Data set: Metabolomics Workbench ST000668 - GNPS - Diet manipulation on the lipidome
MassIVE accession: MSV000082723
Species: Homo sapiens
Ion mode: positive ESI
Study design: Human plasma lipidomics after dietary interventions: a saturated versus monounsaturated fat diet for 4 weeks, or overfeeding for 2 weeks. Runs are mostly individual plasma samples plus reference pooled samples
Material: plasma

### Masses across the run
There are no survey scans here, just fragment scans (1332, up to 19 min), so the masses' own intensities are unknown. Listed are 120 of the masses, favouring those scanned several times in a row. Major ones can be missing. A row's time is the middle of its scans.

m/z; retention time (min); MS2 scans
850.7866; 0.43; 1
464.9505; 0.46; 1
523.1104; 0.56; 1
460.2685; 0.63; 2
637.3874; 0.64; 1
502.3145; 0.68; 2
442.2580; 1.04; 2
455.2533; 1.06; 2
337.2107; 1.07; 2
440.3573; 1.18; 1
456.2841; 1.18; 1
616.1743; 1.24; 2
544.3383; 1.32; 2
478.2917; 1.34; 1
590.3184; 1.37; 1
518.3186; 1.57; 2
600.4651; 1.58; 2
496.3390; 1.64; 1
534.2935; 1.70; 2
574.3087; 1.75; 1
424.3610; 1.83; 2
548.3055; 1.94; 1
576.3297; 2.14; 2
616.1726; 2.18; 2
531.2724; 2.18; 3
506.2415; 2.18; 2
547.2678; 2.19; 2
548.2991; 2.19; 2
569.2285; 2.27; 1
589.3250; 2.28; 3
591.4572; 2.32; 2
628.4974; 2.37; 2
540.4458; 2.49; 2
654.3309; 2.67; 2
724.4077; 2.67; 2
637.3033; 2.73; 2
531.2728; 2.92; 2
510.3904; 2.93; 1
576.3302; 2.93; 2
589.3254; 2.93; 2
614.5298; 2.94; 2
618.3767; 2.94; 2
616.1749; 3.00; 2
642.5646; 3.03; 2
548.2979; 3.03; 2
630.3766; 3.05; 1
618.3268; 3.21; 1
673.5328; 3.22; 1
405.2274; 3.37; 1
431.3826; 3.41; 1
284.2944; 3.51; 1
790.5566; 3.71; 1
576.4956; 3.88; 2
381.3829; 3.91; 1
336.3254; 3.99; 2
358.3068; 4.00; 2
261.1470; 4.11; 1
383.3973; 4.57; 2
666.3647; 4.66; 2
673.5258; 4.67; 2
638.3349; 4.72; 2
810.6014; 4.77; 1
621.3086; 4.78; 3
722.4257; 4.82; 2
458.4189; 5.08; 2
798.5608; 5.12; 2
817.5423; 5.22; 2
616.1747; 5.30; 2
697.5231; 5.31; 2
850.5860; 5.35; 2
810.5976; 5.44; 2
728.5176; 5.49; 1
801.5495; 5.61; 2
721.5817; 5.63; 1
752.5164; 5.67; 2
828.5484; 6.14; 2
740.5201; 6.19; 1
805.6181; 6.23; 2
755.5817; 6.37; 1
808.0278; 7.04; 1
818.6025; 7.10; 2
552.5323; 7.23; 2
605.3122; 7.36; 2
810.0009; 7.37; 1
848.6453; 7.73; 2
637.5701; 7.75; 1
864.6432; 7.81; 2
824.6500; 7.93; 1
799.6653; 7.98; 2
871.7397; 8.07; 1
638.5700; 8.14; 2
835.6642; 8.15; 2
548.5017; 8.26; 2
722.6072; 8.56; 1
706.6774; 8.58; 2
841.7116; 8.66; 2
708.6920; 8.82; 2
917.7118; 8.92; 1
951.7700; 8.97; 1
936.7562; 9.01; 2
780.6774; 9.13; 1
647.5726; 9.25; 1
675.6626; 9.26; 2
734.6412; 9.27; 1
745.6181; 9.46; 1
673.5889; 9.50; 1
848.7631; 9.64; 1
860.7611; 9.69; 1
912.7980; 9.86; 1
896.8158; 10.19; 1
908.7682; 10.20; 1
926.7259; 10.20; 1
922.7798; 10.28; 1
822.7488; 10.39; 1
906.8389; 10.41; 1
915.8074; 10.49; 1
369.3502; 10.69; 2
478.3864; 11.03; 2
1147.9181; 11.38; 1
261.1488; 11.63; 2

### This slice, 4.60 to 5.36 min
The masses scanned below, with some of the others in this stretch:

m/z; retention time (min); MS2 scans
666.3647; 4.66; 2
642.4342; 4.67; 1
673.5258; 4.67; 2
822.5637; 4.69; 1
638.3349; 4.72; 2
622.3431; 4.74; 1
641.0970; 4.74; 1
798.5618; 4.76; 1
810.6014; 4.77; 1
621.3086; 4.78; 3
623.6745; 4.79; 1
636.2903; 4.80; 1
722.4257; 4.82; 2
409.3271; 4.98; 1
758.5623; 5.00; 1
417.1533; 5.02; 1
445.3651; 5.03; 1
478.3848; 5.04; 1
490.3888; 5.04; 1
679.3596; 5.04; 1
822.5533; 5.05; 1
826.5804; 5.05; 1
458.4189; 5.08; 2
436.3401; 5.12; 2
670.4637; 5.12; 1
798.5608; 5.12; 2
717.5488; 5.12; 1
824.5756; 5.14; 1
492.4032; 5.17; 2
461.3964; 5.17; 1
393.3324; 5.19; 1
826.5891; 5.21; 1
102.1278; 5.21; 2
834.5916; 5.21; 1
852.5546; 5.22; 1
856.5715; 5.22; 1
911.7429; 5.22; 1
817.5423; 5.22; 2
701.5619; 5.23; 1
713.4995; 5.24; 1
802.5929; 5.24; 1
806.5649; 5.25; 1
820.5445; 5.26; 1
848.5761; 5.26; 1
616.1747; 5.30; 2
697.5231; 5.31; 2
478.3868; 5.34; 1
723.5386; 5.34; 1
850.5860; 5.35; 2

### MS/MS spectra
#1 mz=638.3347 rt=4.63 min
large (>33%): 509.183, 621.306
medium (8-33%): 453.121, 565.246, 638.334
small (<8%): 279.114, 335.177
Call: Tentative composition C33H54NO7P2+. Confidence 0.59.
Structure candidates for C33H50O7P2 [M+NH4]+, most likely first:
  CC(C)(C)c1ccc(OP2OCC3(CO2)COP(=O)(Oc2ccc(C(C)(C)C)cc2C(C)(C)C)OC3)c(C(C)(C)C)c1 (0.39)
  not listed (0.61)
Peak assignments:
  279.114 C15H20O3P+
  453.121 C21H27O7P2+
  509.183 C25H35O7P2+
  565.246 C29H43O7P2+ (C4H11N lost)
  621.306 C33H51O7P2+ (NH3 lost)
  638.334 C33H54NO7P2+ precursor

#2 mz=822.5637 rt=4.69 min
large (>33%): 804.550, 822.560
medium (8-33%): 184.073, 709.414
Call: Probably PC 38:6;O, C46H80NO9P, as [M+H]+. This scan alone may not settle the call. Confidence 0.76.
Peak assignments:
  184.073 C5H15NO4P+
  804.550 C46H79NO8P+ (H2O lost)
  822.560 C46H81NO9P+ precursor

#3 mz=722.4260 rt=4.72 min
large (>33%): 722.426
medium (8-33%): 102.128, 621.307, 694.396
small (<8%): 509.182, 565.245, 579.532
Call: Candidate ion formulas, none certain: C35H64NO14+, score 0.15. Mass differences fit C2H4 to 694.396. Small ions: 102.128 C6H16N+.

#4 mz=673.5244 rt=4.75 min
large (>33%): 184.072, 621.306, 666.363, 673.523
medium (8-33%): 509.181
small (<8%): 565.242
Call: Tentative composition C37H74N2O6P+. Some main peaks are unassigned, so the spectrum may be mixed.

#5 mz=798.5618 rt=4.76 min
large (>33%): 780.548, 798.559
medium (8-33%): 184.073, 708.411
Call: C44H81NO9P+; most likely C44H80NO9P as [M+H]+. No structure assigned. Confidence 0.84. Likely class: Glycerophospholipids. This scan alone may not settle the call.
Peak assignments:
  184.073 C5H15NO4P+
  780.548 C44H79NO8P+ (H2O lost)
  798.559 C44H81NO9P+ precursor

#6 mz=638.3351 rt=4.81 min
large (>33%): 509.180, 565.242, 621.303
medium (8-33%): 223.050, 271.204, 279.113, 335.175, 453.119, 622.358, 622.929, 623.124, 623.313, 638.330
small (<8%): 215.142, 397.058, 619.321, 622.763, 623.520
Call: Tentative composition C33H54NO7P2+. Another ion of the same compound would help confirm this.

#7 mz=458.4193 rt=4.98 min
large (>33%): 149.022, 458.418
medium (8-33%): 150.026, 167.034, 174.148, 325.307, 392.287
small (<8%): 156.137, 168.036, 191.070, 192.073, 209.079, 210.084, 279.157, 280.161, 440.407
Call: Tentative composition C27H56NO4+. This scan alone may not settle the call.

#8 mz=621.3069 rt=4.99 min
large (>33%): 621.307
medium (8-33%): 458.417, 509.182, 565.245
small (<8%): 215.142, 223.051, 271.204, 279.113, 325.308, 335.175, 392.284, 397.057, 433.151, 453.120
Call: Tentative composition C33H51O7P2+. Confidence 0.66.
Structure candidates for C33H50O7P2 [M+H]+, most likely first:
  CC(C)(C)c1ccc(OP2OCC3(CO2)COP(=O)(Oc2ccc(C(C)(C)C)cc2C(C)(C)C)OC3)c(C(C)(C)C)c1 (0.10)
  CC(C)(C)c1ccc(OP2(=O)CC3(CO2)COP(=O)(Oc2ccc(C(C)(C)C)cc2C(C)(C)C)OC3)c(C(C)(C)C)c1 (in silico) (0.03)
  not listed (0.87)
Peak assignments:
  215.142 C15H19O+
  223.051 C11H12O3P+
  271.204 C19H27O+
  325.308 C21H41O2+
  397.057 C17H19O7P2+
  433.151 C19H31O7P2+
  453.120 C21H27O7P2+
  509.182 C25H35O7P2+
  565.245 C29H43O7P2+ (C4H8 lost)
  621.307 C33H51O7P2+ precursor

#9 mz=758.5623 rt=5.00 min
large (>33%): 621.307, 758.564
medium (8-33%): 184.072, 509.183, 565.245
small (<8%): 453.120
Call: Tentative composition C42H81NO8P+. This scan alone may not settle the call. Some main peaks are unassigned, so the spectrum may be mixed.

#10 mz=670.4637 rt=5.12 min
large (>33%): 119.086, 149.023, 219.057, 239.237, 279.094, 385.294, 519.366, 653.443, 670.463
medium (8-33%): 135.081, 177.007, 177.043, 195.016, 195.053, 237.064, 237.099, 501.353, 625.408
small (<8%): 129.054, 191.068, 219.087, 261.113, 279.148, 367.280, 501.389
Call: Mass differences fit NH3 to 653.443. Small ions: 135.081 C9H11O+, 119.086 C9H11+.

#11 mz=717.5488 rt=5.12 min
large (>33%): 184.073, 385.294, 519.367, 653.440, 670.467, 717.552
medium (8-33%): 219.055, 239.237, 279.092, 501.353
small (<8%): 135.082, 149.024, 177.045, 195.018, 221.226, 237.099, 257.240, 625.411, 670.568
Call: Tentative composition C39H78N2O7P+. This scan alone may not settle the call.

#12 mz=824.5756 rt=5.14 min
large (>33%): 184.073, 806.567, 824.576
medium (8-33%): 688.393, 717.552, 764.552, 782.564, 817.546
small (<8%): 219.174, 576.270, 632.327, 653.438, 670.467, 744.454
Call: Probably PC 38:5;O, C46H82NO9P, as [M+H]+. This scan alone may not settle the call. Confidence 0.75.
Peak assignments:
  184.073 C5H15NO4P+
  219.174 C15H23O+
  782.564 C44H81NO8P+ (C2H2O lost)
  806.567 C46H81NO8P+ (H2O lost)
  824.576 C46H83NO9P+ precursor

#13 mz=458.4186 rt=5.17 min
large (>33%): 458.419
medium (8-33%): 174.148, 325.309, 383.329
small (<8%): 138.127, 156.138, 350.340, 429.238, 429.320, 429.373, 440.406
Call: Ion formula C27H56NO4+; adduct and structure open. Confidence 0.94. Likely class: Fatty Acyls. This scan alone may not settle the call.
Peak assignments:
  138.127 C9H16N+
  156.138 C9H18NO+
  174.148 C9H20NO2+
  325.309 C21H41O2+
  458.419 C27H56NO4+ precursor

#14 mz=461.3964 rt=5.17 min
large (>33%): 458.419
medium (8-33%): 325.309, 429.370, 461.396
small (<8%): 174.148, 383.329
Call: Tentative composition C30H53O3+. This scan alone may not settle the call. Some main peaks are unassigned, so the spectrum may be mixed.

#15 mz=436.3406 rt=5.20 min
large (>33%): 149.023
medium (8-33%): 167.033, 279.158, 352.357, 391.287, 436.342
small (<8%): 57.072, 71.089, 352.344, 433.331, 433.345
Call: C26H46NO4+; most likely C26H42O4 as [M+NH4]+. No structure assigned. Confidence 0.88. Likely class: Benzene and substituted derivatives. This scan alone may not settle the call.
Peak assignments:
  149.023 C8H5O3+
  167.033 C8H7O4+
  279.158 C16H23O4+
  352.357 C23H46NO+ (C3O3 lost)
  436.342 C26H46NO4+ precursor

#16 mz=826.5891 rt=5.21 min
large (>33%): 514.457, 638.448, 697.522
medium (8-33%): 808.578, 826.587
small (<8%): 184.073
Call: Tentative composition C46H85NO9P+. This scan alone may not settle the call.

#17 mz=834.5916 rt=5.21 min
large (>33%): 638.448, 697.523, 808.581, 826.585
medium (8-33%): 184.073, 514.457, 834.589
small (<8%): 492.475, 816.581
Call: C44H84NO13+; most likely C44H83NO13 as [M+H]+. No structure assigned. Confidence 0.90. Likely class: Sphingolipids. This scan alone may not settle the call.
Peak assignments:
  492.475 C32H62NO2+
  638.448 C32H64NO11+
  697.523 C40H73O9+
  808.581 C42H82NO13+ (C2H2 lost)
  816.581 C44H82NO12+ (H2O lost)
  834.589 C44H84NO13+ precursor

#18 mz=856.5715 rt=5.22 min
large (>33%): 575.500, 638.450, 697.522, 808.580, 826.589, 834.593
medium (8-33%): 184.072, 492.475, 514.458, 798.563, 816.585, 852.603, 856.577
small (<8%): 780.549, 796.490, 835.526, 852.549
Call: Appears at about the same time as scan 17, and the two masses fit one molecule, C44H83NO13, as [M+H]+ there and [M+Na]+ here. Probably Hex2Cer 32:1;O2, C44H83NO13, as [M+Na]+. Another ion of the same compound would help confirm this. Confidence 0.82.
Peak assignments:
  638.450 C32H64NO11+
  780.549 C40H78NO13+ (C4H5Na lost)
  808.580 C42H82NO13+ (C2HNa lost)
  856.577 C44H83NNaO13+ precursor

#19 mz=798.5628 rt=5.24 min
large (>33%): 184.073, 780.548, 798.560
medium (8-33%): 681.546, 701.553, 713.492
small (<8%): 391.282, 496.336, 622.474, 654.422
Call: C44H81NO9P+; most likely C44H80NO9P as [M+H]+. No structure assigned. Confidence 0.86. Likely class: Glycerophospholipids.
Peak assignments:
  184.073 C5H15NO4P+
  391.282 C24H39O4+
  496.336 C24H51NO7P+
  713.492 C43H70O6P+
  780.548 C44H79NO8P+ (H2O lost)
  798.560 C44H81NO9P+ precursor

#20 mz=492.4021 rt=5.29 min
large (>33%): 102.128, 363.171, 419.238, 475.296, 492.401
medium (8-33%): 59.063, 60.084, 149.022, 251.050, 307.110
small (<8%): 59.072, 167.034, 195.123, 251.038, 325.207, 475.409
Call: Tentative composition C30H54NO4+. This spectrum alone may not be enough to confirm it.

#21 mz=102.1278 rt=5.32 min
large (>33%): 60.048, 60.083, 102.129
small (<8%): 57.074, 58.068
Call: Tentative composition C6H16N+. Some main peaks are unassigned, so the spectrum may be mixed.

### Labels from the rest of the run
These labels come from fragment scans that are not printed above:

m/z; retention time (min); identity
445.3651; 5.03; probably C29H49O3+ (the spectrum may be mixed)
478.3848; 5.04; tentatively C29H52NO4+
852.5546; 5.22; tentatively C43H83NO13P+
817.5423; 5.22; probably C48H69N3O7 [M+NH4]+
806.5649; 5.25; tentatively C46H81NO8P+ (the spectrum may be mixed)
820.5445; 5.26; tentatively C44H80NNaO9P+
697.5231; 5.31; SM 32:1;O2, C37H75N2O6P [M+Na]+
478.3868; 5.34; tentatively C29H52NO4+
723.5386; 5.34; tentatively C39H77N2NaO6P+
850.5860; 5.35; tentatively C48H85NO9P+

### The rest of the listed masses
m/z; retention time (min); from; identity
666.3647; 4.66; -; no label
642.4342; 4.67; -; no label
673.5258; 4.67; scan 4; tentatively C37H74N2O6P+ (the spectrum may be mixed)
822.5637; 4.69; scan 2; likely PC 38:6;O, C46H80NO9P [M+H]+
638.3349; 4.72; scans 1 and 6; tentatively C33H54NO7P2+
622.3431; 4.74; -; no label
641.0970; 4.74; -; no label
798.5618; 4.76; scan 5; probably C44H80NO9P [M+H]+
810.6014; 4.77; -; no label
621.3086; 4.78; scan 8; tentatively C33H51O7P2+
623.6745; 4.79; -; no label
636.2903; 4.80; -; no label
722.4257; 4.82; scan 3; no label
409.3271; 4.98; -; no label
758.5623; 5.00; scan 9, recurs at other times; tentatively C42H81NO8P+ (the spectrum may be mixed) (perhaps background, or a peak's tail)
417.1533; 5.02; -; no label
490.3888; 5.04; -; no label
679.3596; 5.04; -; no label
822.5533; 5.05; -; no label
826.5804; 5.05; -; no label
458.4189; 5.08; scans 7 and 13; tentatively C27H56NO4+
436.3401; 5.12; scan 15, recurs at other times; probably C26H42O4 [M+NH4]+ (perhaps background, or a peak's tail)
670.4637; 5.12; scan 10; no label
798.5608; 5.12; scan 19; probably C44H80NO9P [M+H]+
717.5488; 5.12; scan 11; tentatively C39H78N2O7P+
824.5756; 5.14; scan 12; likely PC 38:5;O, C46H82NO9P [M+H]+
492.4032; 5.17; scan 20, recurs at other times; tentatively C30H54NO4+ (perhaps background, or a peak's tail)
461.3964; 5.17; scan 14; tentatively C30H53O3+ (the spectrum may be mixed)
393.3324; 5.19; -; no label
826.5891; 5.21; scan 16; tentatively C46H85NO9P+
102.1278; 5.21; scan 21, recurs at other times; tentatively C6H16N+ (the spectrum may be mixed) (perhaps background, or a peak's tail)
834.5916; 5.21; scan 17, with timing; probably [M+H]+ of the molecule that gives 856.5715 (likely Hex2Cer 32:1;O2)
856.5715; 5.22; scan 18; likely Hex2Cer 32:1;O2, C44H83NO13 [M+Na]+
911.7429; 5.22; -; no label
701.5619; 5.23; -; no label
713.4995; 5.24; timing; probably [M+K]+ of the molecule that gives 697.5231 (SM 32:1;O2)
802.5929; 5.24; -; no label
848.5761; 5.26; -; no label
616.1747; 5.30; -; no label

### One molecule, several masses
- At 5.22 min, 2 masses probably come from one molecule, likely Hex2Cer 32:1;O2 (C44H83NO13): 856.5715 [M+Na]+ and 834.5916 [M+H]+.
- At 5.31 min, 2 masses probably come from one molecule, SM 32:1;O2 (C37H75N2O6P): 697.5231 [M+Na]+ and 713.4995 [M+K]+.